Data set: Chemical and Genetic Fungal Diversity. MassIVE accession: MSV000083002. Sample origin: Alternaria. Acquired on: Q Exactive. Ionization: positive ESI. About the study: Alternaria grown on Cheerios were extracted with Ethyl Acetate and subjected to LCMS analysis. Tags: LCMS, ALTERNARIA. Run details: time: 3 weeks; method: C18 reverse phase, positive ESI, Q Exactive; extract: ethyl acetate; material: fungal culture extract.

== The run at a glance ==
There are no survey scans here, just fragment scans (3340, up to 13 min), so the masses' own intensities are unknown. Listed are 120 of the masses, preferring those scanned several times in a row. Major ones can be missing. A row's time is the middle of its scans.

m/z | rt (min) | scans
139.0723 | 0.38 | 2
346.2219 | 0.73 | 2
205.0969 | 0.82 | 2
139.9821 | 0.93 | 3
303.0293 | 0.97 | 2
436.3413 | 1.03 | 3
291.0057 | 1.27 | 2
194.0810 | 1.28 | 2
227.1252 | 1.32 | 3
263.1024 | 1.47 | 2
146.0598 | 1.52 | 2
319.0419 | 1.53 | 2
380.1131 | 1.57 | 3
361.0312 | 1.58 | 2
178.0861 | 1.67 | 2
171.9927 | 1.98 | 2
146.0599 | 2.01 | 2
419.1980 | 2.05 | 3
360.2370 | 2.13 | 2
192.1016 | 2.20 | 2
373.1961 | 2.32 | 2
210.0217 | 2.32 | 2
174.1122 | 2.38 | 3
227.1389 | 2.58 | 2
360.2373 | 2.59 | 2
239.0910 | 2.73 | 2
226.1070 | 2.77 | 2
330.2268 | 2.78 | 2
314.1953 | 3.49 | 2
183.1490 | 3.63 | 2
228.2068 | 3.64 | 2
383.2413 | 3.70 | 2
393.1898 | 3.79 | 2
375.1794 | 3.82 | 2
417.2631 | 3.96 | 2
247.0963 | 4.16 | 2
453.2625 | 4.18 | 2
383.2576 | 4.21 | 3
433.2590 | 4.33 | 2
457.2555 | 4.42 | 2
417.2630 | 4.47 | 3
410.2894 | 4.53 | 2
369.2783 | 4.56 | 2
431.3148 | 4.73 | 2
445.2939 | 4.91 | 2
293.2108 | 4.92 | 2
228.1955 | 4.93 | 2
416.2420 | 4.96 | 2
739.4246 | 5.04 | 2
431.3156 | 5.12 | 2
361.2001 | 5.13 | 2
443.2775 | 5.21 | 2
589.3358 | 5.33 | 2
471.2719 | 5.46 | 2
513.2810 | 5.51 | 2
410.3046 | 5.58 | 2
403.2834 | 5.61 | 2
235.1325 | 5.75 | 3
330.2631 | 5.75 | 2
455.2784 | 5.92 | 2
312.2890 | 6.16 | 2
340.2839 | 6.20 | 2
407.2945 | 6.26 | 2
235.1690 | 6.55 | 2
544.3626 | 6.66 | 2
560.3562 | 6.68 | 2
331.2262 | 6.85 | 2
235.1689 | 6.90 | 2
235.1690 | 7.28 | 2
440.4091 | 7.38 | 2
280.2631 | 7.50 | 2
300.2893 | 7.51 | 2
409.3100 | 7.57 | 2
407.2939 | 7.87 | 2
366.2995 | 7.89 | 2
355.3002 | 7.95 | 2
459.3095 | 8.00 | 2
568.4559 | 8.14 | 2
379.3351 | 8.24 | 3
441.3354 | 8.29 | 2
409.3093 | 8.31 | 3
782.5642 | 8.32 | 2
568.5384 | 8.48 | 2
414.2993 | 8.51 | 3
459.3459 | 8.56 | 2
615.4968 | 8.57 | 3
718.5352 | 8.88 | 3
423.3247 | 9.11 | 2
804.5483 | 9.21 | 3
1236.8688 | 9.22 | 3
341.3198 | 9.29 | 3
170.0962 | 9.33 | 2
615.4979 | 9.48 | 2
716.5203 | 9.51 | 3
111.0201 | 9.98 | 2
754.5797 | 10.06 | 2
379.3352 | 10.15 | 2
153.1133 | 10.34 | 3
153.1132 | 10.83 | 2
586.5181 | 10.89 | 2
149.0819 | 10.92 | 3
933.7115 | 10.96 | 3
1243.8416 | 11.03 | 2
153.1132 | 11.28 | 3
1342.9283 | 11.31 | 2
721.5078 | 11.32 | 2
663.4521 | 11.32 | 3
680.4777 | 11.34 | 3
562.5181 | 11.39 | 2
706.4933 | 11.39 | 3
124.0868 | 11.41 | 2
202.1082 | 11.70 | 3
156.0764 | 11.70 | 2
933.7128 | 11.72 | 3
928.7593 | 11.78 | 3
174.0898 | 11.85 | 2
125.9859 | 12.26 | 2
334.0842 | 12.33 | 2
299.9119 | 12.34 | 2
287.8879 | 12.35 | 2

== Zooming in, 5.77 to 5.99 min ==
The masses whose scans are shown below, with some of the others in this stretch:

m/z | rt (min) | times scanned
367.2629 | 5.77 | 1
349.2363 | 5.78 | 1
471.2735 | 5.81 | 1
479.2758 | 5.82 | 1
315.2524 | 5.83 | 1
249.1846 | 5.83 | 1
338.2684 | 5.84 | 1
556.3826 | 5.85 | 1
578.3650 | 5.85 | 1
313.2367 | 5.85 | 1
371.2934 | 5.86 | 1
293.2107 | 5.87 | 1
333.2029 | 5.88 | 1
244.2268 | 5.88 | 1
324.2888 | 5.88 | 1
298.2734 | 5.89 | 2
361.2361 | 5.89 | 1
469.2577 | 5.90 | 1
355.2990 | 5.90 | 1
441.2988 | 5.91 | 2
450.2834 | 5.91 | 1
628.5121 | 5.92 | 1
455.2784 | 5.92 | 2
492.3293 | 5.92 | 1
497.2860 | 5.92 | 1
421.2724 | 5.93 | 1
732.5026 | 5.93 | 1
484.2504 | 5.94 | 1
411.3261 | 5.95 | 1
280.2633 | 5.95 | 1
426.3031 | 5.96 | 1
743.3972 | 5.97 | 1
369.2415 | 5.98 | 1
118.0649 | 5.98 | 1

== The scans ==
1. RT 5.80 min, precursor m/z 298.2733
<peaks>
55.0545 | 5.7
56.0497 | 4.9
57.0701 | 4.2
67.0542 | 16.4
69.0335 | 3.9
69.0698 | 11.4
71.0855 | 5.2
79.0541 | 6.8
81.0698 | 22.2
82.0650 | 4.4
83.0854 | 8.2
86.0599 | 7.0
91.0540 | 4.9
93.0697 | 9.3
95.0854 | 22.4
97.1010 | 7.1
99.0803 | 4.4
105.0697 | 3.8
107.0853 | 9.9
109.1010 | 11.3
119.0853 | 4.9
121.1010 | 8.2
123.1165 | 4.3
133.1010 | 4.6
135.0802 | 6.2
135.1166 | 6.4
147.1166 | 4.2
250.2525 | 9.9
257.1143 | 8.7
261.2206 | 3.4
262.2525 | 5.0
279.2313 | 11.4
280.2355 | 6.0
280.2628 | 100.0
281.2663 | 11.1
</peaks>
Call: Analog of SPB 17:1;O2; mass difference +12.0000, +C. Likely C18H35NO2, observed as [M+H]+. The formula is firmer than the structure.
Peak formulas, by exact mass: 280.2628 C18H34NO+ (loss of H2O) | 262.2525 C18H32N+ (loss of 2 H2O) | 250.2525 C17H32N+ (loss of CH4O2) | 147.1166 C11H15+ | 135.1166 C10H15+ | 133.1010 C10H13+ | 123.1165 C9H15+ | 119.0853 C9H11+ | 109.1010 C8H13+ | 107.0853 C8H11+ | 105.0697 C8H9+ | 97.1010 C7H13+ | 95.0854 C7H11+ | 93.0697 C7H9+ | 91.0540 C7H7+ | 86.0599 C4H8NO+ | 83.0854 C6H11+ | 82.0650 C5H8N+ | 81.0698 C6H9+ | 79.0541 C6H7+ | 71.0855 C5H11+ | 69.0698 C5H9+ | 69.0335 C4H5O+ | 67.0542 C5H7+ | 57.0701 C4H9+ | 56.0497 C3H6N+ | 55.0545 C4H7+

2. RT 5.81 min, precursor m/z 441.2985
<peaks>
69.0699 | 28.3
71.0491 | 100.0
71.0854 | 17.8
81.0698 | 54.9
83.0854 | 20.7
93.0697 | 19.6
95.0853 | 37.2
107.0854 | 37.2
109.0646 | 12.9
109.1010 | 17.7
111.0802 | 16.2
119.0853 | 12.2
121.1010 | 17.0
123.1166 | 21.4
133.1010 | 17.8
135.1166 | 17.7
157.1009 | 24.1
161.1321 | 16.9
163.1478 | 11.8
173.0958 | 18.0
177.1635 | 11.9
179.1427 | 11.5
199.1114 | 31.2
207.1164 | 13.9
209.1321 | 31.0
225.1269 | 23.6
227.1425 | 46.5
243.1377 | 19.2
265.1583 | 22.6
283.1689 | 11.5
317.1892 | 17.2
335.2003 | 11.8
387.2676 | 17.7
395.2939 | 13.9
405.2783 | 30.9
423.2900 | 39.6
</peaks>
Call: Composition C28H41O4+; not identified further.
Peak formulas, by exact mass: 423.2900 C28H39O3+ (loss of H2O) | 405.2783 C28H37O2+ (loss of 2 H2O) | 395.2939 C27H39O2+ (loss of CH2O2) | 387.2676 C28H35O+ (loss of 3 H2O) | 283.1689 C19H23O2+ | 265.1583 C19H21O+ | 243.1377 C16H19O2+ | 227.1425 C16H19O+ | 225.1269 C16H17O+ | 209.1321 C16H17+ | 207.1164 C16H15+ | 199.1114 C14H15O+ | 179.1427 C12H19O+ | 177.1635 C13H21+ | 173.0958 C12H13O+ | 163.1478 C12H19+ | 161.1321 C12H17+ | 157.1009 C12H13+ | 135.1166 C10H15+ | 133.1010 C10H13+ | 123.1166 C9H15+ | 119.0853 C9H11+ | 111.0802 C7H11O+ | 109.1010 C8H13+ | 109.0646 C7H9O+ | 107.0854 C8H11+ | 95.0853 C7H11+ | 93.0697 C7H9+ | 83.0854 C6H11+ | 81.0698 C6H9+ | 71.0854 C5H11+ | 71.0491 C4H7O+ | 69.0699 C5H9+

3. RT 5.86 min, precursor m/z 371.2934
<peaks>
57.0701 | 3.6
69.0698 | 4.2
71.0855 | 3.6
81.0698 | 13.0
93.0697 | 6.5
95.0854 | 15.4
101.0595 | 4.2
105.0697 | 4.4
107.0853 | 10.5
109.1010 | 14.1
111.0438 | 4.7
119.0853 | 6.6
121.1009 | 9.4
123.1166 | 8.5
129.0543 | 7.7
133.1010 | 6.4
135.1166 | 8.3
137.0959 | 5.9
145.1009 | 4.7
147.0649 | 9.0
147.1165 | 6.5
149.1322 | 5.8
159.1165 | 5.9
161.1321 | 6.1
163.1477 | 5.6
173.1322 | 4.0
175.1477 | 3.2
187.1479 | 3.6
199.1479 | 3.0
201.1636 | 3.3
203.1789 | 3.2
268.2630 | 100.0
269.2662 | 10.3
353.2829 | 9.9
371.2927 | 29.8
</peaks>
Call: Composition C25H39O2+; not identified further.

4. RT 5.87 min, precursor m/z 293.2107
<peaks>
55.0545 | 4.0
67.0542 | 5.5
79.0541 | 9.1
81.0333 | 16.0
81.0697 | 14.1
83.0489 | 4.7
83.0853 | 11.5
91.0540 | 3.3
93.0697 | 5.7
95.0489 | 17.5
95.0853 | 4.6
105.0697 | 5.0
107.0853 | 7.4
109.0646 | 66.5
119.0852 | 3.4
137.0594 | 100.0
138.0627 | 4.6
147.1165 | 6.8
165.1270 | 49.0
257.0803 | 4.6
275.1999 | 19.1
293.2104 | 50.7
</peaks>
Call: Composition C18H29O3+; not identified further.
Peak formulas, by exact mass: 293.2104 precursor | 275.1999 C18H27O2+ (loss of H2O) | 165.1270 C11H17O+ | 147.1165 C11H15+ | 137.0594 C8H9O2+ | 109.0646 C7H9O+ | 107.0853 C8H11+ | 105.0697 C8H9+ | 95.0853 C7H11+ | 95.0489 C6H7O+ | 93.0697 C7H9+ | 83.0853 C6H11+ | 83.0489 C5H7O+ | 81.0697 C6H9+ | 81.0333 C5H5O+ | 79.0541 C6H7+ | 67.0542 C5H7+

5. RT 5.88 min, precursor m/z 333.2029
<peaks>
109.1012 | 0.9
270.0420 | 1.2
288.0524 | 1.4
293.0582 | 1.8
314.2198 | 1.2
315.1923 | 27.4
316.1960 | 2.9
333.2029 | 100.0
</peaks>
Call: Likely formula C18H30O4 ([M+Na]+, ion C18H30NaO4+).
Peak formulas, by exact mass: 333.2029 precursor | 315.1923 C18H28NaO3+ (loss of H2O)

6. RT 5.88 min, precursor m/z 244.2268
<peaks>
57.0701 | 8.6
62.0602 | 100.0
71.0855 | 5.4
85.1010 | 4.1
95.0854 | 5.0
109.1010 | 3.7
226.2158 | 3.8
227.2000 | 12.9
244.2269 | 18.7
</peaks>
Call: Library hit: N-lauroylethanolamine; C14H29NO2; [M+H]+; CCCCCCCCCCCC(=O)NCCO. In shorthand, NAE 12:0. Chain isomers are possible.
Peak formulas, by exact mass: 244.2269 precursor | 227.2000 C14H27O2+ (loss of NH3) | 226.2158 C14H28NO+ (loss of H2O) | 109.1010 C8H13+ | 95.0854 C7H11+ | 71.0855 C5H11+ | 62.0602 C2H8NO+ | 57.0701 C4H9+

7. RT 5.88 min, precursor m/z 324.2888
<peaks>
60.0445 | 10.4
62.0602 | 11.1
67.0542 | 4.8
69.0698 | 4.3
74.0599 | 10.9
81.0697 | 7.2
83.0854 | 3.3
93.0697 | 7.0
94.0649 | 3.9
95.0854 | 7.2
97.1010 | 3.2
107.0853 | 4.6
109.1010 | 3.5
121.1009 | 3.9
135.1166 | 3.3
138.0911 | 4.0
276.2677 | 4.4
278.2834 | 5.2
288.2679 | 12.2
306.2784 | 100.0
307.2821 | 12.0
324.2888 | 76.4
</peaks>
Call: Composition C20H38NO2+; not identified further.
Peak formulas, by exact mass: 324.2888 precursor | 306.2784 C20H36NO+ (loss of H2O) | 288.2679 C20H34N+ (loss of 2 H2O) | 278.2834 C19H36N+ (loss of CH2O2) | 276.2677 C19H34N+ (loss of CH4O2) | 107.0853 C8H11+ | 95.0854 C7H11+ | 93.0697 C7H9+ | 81.0697 C6H9+ | 74.0599 C3H8NO+ | 69.0698 C5H9+ | 67.0542 C5H7+ | 62.0602 C2H8NO+ | 60.0445 C2H6NO+

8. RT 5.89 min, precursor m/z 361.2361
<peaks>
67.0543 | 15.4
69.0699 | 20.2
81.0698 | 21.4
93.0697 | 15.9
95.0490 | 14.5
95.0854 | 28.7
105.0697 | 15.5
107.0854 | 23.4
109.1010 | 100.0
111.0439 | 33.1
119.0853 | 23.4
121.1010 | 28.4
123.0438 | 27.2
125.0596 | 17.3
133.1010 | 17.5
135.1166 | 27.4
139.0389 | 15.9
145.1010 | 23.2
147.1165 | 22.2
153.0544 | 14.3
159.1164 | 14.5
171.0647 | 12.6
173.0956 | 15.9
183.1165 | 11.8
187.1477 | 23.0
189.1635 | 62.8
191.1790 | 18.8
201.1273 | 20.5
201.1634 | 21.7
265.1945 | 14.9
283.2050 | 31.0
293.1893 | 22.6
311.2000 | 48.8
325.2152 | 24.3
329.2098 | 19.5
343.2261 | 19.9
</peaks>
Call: Composition C22H33O4+; not identified further.
Peak formulas, by exact mass: 343.2261 C22H31O3+ (loss of H2O) | 329.2098 C21H29O3+ (loss of CH4O) | 325.2152 C22H29O2+ (loss of 2 H2O) | 311.2000 C21H27O2+ | 293.1893 C21H25O+ | 283.2050 C20H27O+ (loss of C2H6O3) | 265.1945 C20H25+ | 201.1634 C15H21+ | 201.1273 C14H17O+ | 191.1790 C14H23+ | 189.1635 C14H21+ | 187.1477 C14H19+ | 183.1165 C14H15+ | 173.0956 C12H13O+ | 171.0647 C8H11O4+ | 159.1164 C12H15+ | 153.0544 C8H9O3+ | 147.1165 C11H15+ | 145.1010 C11H13+ | 139.0389 C7H7O3+ | 135.1166 C10H15+ | 133.1010 C10H13+ | 125.0596 C7H9O2+ | 123.0438 C7H7O2+ | 119.0853 C9H11+ | 111.0439 C6H7O2+ | 109.1010 C8H13+ | 107.0854 C8H11+ | 105.0697 C8H9+ | 95.0854 C7H11+ | 95.0490 C6H7O+ | 93.0697 C7H9+ | 81.0698 C6H9+ | 69.0699 C5H9+ | 67.0543 C5H7+

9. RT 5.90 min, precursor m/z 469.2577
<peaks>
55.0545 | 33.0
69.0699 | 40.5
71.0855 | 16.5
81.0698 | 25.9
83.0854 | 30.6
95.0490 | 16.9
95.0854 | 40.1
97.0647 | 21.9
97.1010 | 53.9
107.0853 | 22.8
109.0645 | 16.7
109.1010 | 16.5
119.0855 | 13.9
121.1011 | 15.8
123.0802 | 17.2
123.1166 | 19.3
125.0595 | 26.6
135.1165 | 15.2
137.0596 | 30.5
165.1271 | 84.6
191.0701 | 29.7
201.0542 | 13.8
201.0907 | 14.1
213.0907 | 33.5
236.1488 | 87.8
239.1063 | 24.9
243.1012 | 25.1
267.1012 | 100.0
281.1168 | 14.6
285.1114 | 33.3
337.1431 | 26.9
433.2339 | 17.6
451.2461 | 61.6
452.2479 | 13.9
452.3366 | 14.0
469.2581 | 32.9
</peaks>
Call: Ion formula probably C28H37O6+. A better scan would help confirm this.
Peak formulas, by exact mass: 469.2581 precursor | 451.2461 C28H35O5+ (loss of H2O) | 337.1431 C21H21O4+ | 285.1114 C17H17O4+ | 281.1168 C18H17O3+ | 267.1012 C17H15O3+ | 243.1012 C15H15O3+ | 239.1063 C16H15O2+ | 213.0907 C14H13O2+ | 201.0907 C13H13O2+ | 201.0542 C12H9O3+ | 191.0701 C11H11O3+ | 165.1271 C11H17O+ | 137.0596 C8H9O2+ | 135.1165 C10H15+ | 125.0595 C7H9O2+ | 123.1166 C9H15+ | 123.0802 C8H11O+ | 119.0855 C9H11+ | 109.1010 C8H13+ | 109.0645 C7H9O+ | 107.0853 C8H11+ | 97.1010 C7H13+ | 97.0647 C6H9O+ | 95.0854 C7H11+ | 95.0490 C6H7O+ | 83.0854 C6H11+ | 81.0698 C6H9+ | 71.0855 C5H11+ | 69.0699 C5H9+ | 55.0545 C4H7+

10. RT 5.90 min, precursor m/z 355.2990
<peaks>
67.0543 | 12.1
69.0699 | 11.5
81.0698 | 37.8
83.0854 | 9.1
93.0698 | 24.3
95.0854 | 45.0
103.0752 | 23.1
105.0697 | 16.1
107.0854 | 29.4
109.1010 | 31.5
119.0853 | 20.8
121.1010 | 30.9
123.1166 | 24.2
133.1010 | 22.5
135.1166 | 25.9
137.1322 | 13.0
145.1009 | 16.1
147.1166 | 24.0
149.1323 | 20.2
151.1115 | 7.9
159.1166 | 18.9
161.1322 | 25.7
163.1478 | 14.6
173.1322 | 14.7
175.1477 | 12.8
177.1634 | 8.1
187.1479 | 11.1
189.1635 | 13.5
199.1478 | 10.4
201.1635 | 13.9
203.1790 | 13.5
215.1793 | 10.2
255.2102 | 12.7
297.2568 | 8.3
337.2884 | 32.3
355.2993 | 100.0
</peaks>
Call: Composition C25H39O+; not identified further.
Peak formulas, by exact mass: 355.2993 precursor | 337.2884 C25H37+ (loss of H2O) | 297.2568 C22H33+ (loss of C3H6O) | 255.2102 C19H27+ | 215.1793 C16H23+ | 203.1790 C15H23+ | 201.1635 C15H21+ | 199.1478 C15H19+ | 189.1635 C14H21+ | 187.1479 C14H19+ | 177.1634 C13H21+ | 175.1477 C13H19+ | 173.1322 C13H17+ | 163.1478 C12H19+ | 161.1322 C12H17+ | 159.1166 C12H15+ | 151.1115 C10H15O+ | 149.1323 C11H17+ | 147.1166 C11H15+ | 145.1009 C11H13+ | 137.1322 C10H17+ | 135.1166 C10H15+ | 133.1010 C10H13+ | 123.1166 C9H15+ | 119.0853 C9H11+ | 109.1010 C8H13+ | 107.0854 C8H11+ | 105.0697 C8H9+ | 95.0854 C7H11+ | 93.0698 C7H9+ | 83.0854 C6H11+ | 81.0698 C6H9+ | 69.0699 C5H9+ | 67.0543 C5H7+

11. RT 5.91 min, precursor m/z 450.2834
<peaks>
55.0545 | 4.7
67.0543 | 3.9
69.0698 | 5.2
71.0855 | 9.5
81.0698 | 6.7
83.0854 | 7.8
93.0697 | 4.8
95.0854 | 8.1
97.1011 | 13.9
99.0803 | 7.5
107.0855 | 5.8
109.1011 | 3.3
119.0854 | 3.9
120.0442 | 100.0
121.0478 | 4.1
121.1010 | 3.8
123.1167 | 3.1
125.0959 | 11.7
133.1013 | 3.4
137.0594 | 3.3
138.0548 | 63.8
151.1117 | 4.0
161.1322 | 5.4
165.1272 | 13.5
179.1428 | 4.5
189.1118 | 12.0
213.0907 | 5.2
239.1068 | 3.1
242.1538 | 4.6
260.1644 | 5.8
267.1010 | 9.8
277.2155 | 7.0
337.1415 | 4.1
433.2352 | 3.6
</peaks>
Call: Likely formula C25H39NO6 ([M+H]+, ion C25H40NO6+).
Peak formulas, by exact mass: 277.2155 C18H29O2+ | 260.1644 C16H22NO2+ | 242.1538 C16H20NO+ | 213.0907 C14H13O2+ | 189.1118 C9H17O4+ | 179.1428 C12H19O+ | 165.1272 C11H17O+ | 161.1322 C12H17+ | 151.1117 C10H15O+ | 138.0548 C7H8NO2+ | 125.0959 C8H13O+ | 120.0442 C7H6NO+ | 107.0855 C8H11+ | 99.0803 C6H11O+ | 97.1011 C7H13+ | 95.0854 C7H11+ | 93.0697 C7H9+ | 83.0854 C6H11+ | 81.0698 C6H9+ | 71.0855 C5H11+ | 69.0698 C5H9+ | 55.0545 C4H7+

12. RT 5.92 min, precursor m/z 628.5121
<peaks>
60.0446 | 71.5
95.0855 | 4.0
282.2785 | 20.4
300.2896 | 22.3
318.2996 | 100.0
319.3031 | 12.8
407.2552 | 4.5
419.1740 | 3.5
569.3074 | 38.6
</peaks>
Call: Tentatively the lipid Cer 36:2;O6 (C36H69NO7, [M+H]+).
Peak formulas, by exact mass: 318.2996 C18H40NO3+ | 300.2896 C18H38NO2+ | 282.2785 C18H36NO+ | 95.0855 C7H11+ | 60.0446 C2H6NO+

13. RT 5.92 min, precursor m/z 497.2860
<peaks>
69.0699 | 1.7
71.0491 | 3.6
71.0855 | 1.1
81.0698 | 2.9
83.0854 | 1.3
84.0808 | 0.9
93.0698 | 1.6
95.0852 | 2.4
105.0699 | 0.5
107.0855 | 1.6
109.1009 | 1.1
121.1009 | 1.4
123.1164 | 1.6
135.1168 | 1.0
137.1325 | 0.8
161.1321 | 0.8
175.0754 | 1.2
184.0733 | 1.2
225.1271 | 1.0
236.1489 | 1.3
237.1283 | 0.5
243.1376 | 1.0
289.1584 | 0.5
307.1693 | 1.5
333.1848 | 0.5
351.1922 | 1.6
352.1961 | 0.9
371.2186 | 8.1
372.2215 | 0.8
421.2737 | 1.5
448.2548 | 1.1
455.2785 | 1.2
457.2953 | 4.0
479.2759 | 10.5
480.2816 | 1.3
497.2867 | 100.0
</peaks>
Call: Ion formula probably C28H42NaO6+.
Peak formulas, by exact mass: 497.2867 precursor | 479.2759 C28H40NaO5+ (loss of H2O) | 457.2953 C28H41O5+ (loss of HNaO) | 455.2785 C28H39O5+ | 421.2737 C28H37O3+ | 371.2186 C21H32NaO4+ | 351.1922 C21H28NaO3+ | 243.1376 C16H19O2+ | 225.1271 C16H17O+ | 175.0754 C11H11O2+ | 161.1321 C12H17+ | 137.1325 C10H17+ | 135.1168 C10H15+ | 123.1164 C9H15+ | 109.1009 C8H13+ | 107.0855 C8H11+ | 105.0699 C8H9+ | 95.0852 C7H11+ | 93.0698 C7H9+ | 83.0854 C6H11+ | 81.0698 C6H9+ | 71.0855 C5H11+ | 71.0491 C4H7O+ | 69.0699 C5H9+

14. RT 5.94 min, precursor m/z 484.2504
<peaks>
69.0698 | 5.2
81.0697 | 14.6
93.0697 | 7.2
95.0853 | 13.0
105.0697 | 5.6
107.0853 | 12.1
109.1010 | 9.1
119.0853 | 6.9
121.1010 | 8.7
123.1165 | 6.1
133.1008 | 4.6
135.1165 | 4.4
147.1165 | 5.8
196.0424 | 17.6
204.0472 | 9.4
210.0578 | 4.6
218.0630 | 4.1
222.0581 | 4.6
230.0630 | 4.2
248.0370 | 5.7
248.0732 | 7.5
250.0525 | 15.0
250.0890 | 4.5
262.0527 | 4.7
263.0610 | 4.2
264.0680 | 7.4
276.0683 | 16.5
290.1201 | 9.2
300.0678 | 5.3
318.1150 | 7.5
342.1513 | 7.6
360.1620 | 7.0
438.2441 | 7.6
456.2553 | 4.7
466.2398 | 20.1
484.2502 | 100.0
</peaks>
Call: Ion formula probably C28H38NO4S+.
Peak formulas, by exact mass: 484.2502 precursor | 466.2398 C28H36NO3S+ (loss of H2O) | 456.2553 C27H38NO3S+ (loss of CO) | 438.2441 C27H36NO2S+ (loss of CH2O2) | 360.1620 C20H26NO3S+ | 342.1513 C20H24NO2S+ | 318.1150 C17H20NO3S+ | 300.0678 C16H14NO3S+ | 290.1201 C16H20NO2S+ | 276.0683 C14H14NO3S+ | 264.0680 C13H14NO3S+ | 263.0610 C13H13NO3S+• | 262.0527 C13H12NO3S+ | 250.0890 C13H16NO2S+ | 250.0525 C12H12NO3S+ | 248.0732 C13H14NO2S+ | 248.0370 C12H10NO3S+ | 230.0630 C13H12NOS+ | 222.0581 C11H12NO2S+ | 218.0630 C12H12NOS+ | 210.0578 C10H12NO2S+ | 204.0472 C11H10NOS+ | 196.0424 C9H10NO2S+ | 147.1165 C11H15+ | 135.1165 C10H15+ | 133.1008 C10H13+ | 123.1165 C9H15+ | 119.0853 C9H11+ | 109.1010 C8H13+ | 107.0853 C8H11+ | 105.0697 C8H9+ | 95.0853 C7H11+ | 93.0697 C7H9+ | 81.0697 C6H9+ | 69.0698 C5H9+

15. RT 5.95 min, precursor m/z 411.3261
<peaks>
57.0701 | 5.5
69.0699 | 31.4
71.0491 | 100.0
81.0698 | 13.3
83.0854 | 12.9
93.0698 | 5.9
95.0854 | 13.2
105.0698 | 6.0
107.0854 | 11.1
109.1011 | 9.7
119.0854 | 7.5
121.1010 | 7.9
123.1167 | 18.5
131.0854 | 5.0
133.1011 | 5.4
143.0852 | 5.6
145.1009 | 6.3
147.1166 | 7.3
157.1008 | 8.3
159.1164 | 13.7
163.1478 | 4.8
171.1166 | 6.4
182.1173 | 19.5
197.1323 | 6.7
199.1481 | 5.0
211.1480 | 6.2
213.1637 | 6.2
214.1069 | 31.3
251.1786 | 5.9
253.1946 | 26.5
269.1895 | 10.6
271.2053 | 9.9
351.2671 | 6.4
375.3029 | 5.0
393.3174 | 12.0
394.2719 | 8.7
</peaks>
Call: Composition C28H43O2+; not identified further.
Peak formulas, by exact mass: 375.3029 C28H39+ (loss of 2 H2O) | 351.2671 C25H35O+ (loss of C3H8O) | 271.2053 C19H27O+ | 269.1895 C19H25O+ | 253.1946 C19H25+ | 251.1786 C19H23+ | 213.1637 C16H21+ | 211.1480 C16H19+ | 199.1481 C15H19+ | 197.1323 C15H17+ | 171.1166 C13H15+ | 163.1478 C12H19+ | 159.1164 C12H15+ | 157.1008 C12H13+ | 147.1166 C11H15+ | 145.1009 C11H13+ | 143.0852 C11H11+ | 133.1011 C10H13+ | 131.0854 C10H11+ | 123.1167 C9H15+ | 119.0854 C9H11+ | 109.1011 C8H13+ | 107.0854 C8H11+ | 105.0698 C8H9+ | 95.0854 C7H11+ | 93.0698 C7H9+ | 83.0854 C6H11+ | 81.0698 C6H9+ | 71.0491 C4H7O+ | 69.0699 C5H9+ | 57.0701 C4H9+

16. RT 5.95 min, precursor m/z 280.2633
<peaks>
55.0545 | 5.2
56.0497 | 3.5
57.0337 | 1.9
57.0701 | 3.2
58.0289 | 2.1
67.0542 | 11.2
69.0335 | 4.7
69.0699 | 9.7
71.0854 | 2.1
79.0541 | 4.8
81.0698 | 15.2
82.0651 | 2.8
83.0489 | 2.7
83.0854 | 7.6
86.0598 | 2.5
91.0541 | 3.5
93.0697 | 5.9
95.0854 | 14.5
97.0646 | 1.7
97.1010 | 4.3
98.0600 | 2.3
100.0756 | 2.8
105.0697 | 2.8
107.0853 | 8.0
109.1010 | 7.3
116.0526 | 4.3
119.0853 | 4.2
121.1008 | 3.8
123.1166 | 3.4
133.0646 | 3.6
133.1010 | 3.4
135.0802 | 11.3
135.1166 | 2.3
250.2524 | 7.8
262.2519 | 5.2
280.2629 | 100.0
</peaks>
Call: Elutes with scan 1, and together they fit one molecule, C18H35NO2, as [M+H]+ there and [M+H-H2O]+ here. That would make the ion C18H34NO+.
Peak formulas, by exact mass: 280.2629 precursor | 262.2519 C18H32N+ (loss of H2O) | 250.2524 C17H32N+ (loss of CH2O) | 135.1166 C10H15+ | 135.0802 C9H11O+ | 133.1010 C10H13+ | 123.1166 C9H15+ | 119.0853 C9H11+ | 109.1010 C8H13+ | 107.0853 C8H11+ | 105.0697 C8H9+ | 100.0756 C5H10NO+ | 98.0600 C5H8NO+ | 97.1010 C7H13+ | 97.0646 C6H9O+ | 95.0854 C7H11+ | 93.0697 C7H9+ | 91.0541 C7H7+ | 86.0598 C4H8NO+ | 83.0854 C6H11+ | 83.0489 C5H7O+ | 82.0651 C5H8N+ | 81.0698 C6H9+ | 79.0541 C6H7+ | 71.0854 C5H11+ | 69.0699 C5H9+ | 69.0335 C4H5O+ | 67.0542 C5H7+ | 58.0289 C2H4NO+ | 57.0701 C4H9+ | 57.0337 C3H5O+ | 56.0497 C3H6N+ | 55.0545 C4H7+

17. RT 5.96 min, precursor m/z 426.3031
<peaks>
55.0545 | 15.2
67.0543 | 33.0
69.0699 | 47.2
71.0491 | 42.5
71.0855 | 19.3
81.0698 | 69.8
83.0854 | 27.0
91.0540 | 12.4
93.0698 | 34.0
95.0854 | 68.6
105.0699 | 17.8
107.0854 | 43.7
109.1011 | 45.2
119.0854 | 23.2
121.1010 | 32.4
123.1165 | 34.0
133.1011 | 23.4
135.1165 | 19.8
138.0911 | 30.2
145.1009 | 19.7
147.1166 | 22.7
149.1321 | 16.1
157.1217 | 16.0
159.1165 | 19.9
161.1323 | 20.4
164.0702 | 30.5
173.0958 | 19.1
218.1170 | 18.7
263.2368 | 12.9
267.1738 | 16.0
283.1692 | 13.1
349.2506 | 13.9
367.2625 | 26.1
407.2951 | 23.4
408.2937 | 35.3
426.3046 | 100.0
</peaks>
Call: Ion C24H44NO3S+; neutral C24H43NO3S, RDBE 4; structure open.
Peak formulas, by exact mass: 426.3046 precursor | 408.2937 C24H42NO2S+ (loss of H2O) | 263.2368 C18H31O+ | 218.1170 C13H16NO2+ | 173.0958 C12H13O+ | 164.0702 C9H10NO2+ | 161.1323 C12H17+ | 159.1165 C12H15+ | 157.1217 C9H17O2+ | 149.1321 C11H17+ | 147.1166 C11H15+ | 145.1009 C11H13+ | 138.0911 C8H12NO+ | 135.1165 C10H15+ | 133.1011 C10H13+ | 123.1165 C9H15+ | 119.0854 C9H11+ | 109.1011 C8H13+ | 107.0854 C8H11+ | 105.0699 C8H9+ | 95.0854 C7H11+ | 93.0698 C7H9+ | 91.0540 C7H7+ | 83.0854 C6H11+ | 81.0698 C6H9+ | 71.0855 C5H11+ | 71.0491 C4H7O+ | 69.0699 C5H9+ | 67.0543 C5H7+ | 55.0545 C4H7+

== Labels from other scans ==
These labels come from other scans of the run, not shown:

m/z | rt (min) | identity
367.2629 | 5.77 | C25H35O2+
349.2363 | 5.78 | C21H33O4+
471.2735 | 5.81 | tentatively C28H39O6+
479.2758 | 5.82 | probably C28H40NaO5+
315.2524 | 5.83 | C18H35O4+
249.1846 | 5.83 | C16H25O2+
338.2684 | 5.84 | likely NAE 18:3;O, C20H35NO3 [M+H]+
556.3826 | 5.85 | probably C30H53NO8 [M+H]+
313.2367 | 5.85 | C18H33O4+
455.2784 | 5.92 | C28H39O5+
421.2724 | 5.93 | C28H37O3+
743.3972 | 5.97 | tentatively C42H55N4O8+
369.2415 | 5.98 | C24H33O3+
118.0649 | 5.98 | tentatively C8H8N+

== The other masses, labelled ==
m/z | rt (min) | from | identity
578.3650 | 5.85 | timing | probably [M+Na]+ of the molecule that gives 556.3826 (C30H53NO8)
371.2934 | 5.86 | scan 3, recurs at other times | probably C25H39O2+ (perhaps background, or a peak's tail)
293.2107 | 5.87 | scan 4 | C18H29O3+
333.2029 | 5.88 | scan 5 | probably C18H30O4 [M+Na]+
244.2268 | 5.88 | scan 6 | putatively N-lauroylethanolamine or an isomer, C14H29NO2 [M+H]+
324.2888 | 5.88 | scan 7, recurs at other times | C20H38NO2+ (perhaps background, or a peak's tail)
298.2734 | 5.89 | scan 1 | probably C18H35NO2 [M+H]+
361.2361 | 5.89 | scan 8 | C22H33O4+
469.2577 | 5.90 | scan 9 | tentatively C28H37O6+
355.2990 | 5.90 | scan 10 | C25H39O+
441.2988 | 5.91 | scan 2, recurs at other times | C28H41O4+ (perhaps background, or a peak's tail)
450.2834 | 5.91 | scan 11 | probably C25H39NO6 [M+H]+
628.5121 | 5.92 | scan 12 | tentatively Cer 36:2;O6, C36H69NO7 [M+H]+
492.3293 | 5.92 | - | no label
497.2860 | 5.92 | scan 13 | tentatively C28H42NaO6+
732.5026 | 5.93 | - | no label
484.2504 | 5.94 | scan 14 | tentatively C28H38NO4S+
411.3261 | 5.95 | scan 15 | C28H43O2+
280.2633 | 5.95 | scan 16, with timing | probably [M+H-H2O]+ of the molecule that gives 298.2734 (C18H35NO2)
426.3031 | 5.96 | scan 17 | C24H44NO3S+

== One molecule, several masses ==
- At 5.85 min, 2 masses probably come from one molecule, C30H53NO8: 556.3826 [M+H]+ and 578.3650 [M+Na]+.
- At 5.89 min, 2 masses probably come from one molecule, C18H35NO2: 298.2734 [M+H]+ and 280.2633 [M+H-H2O]+.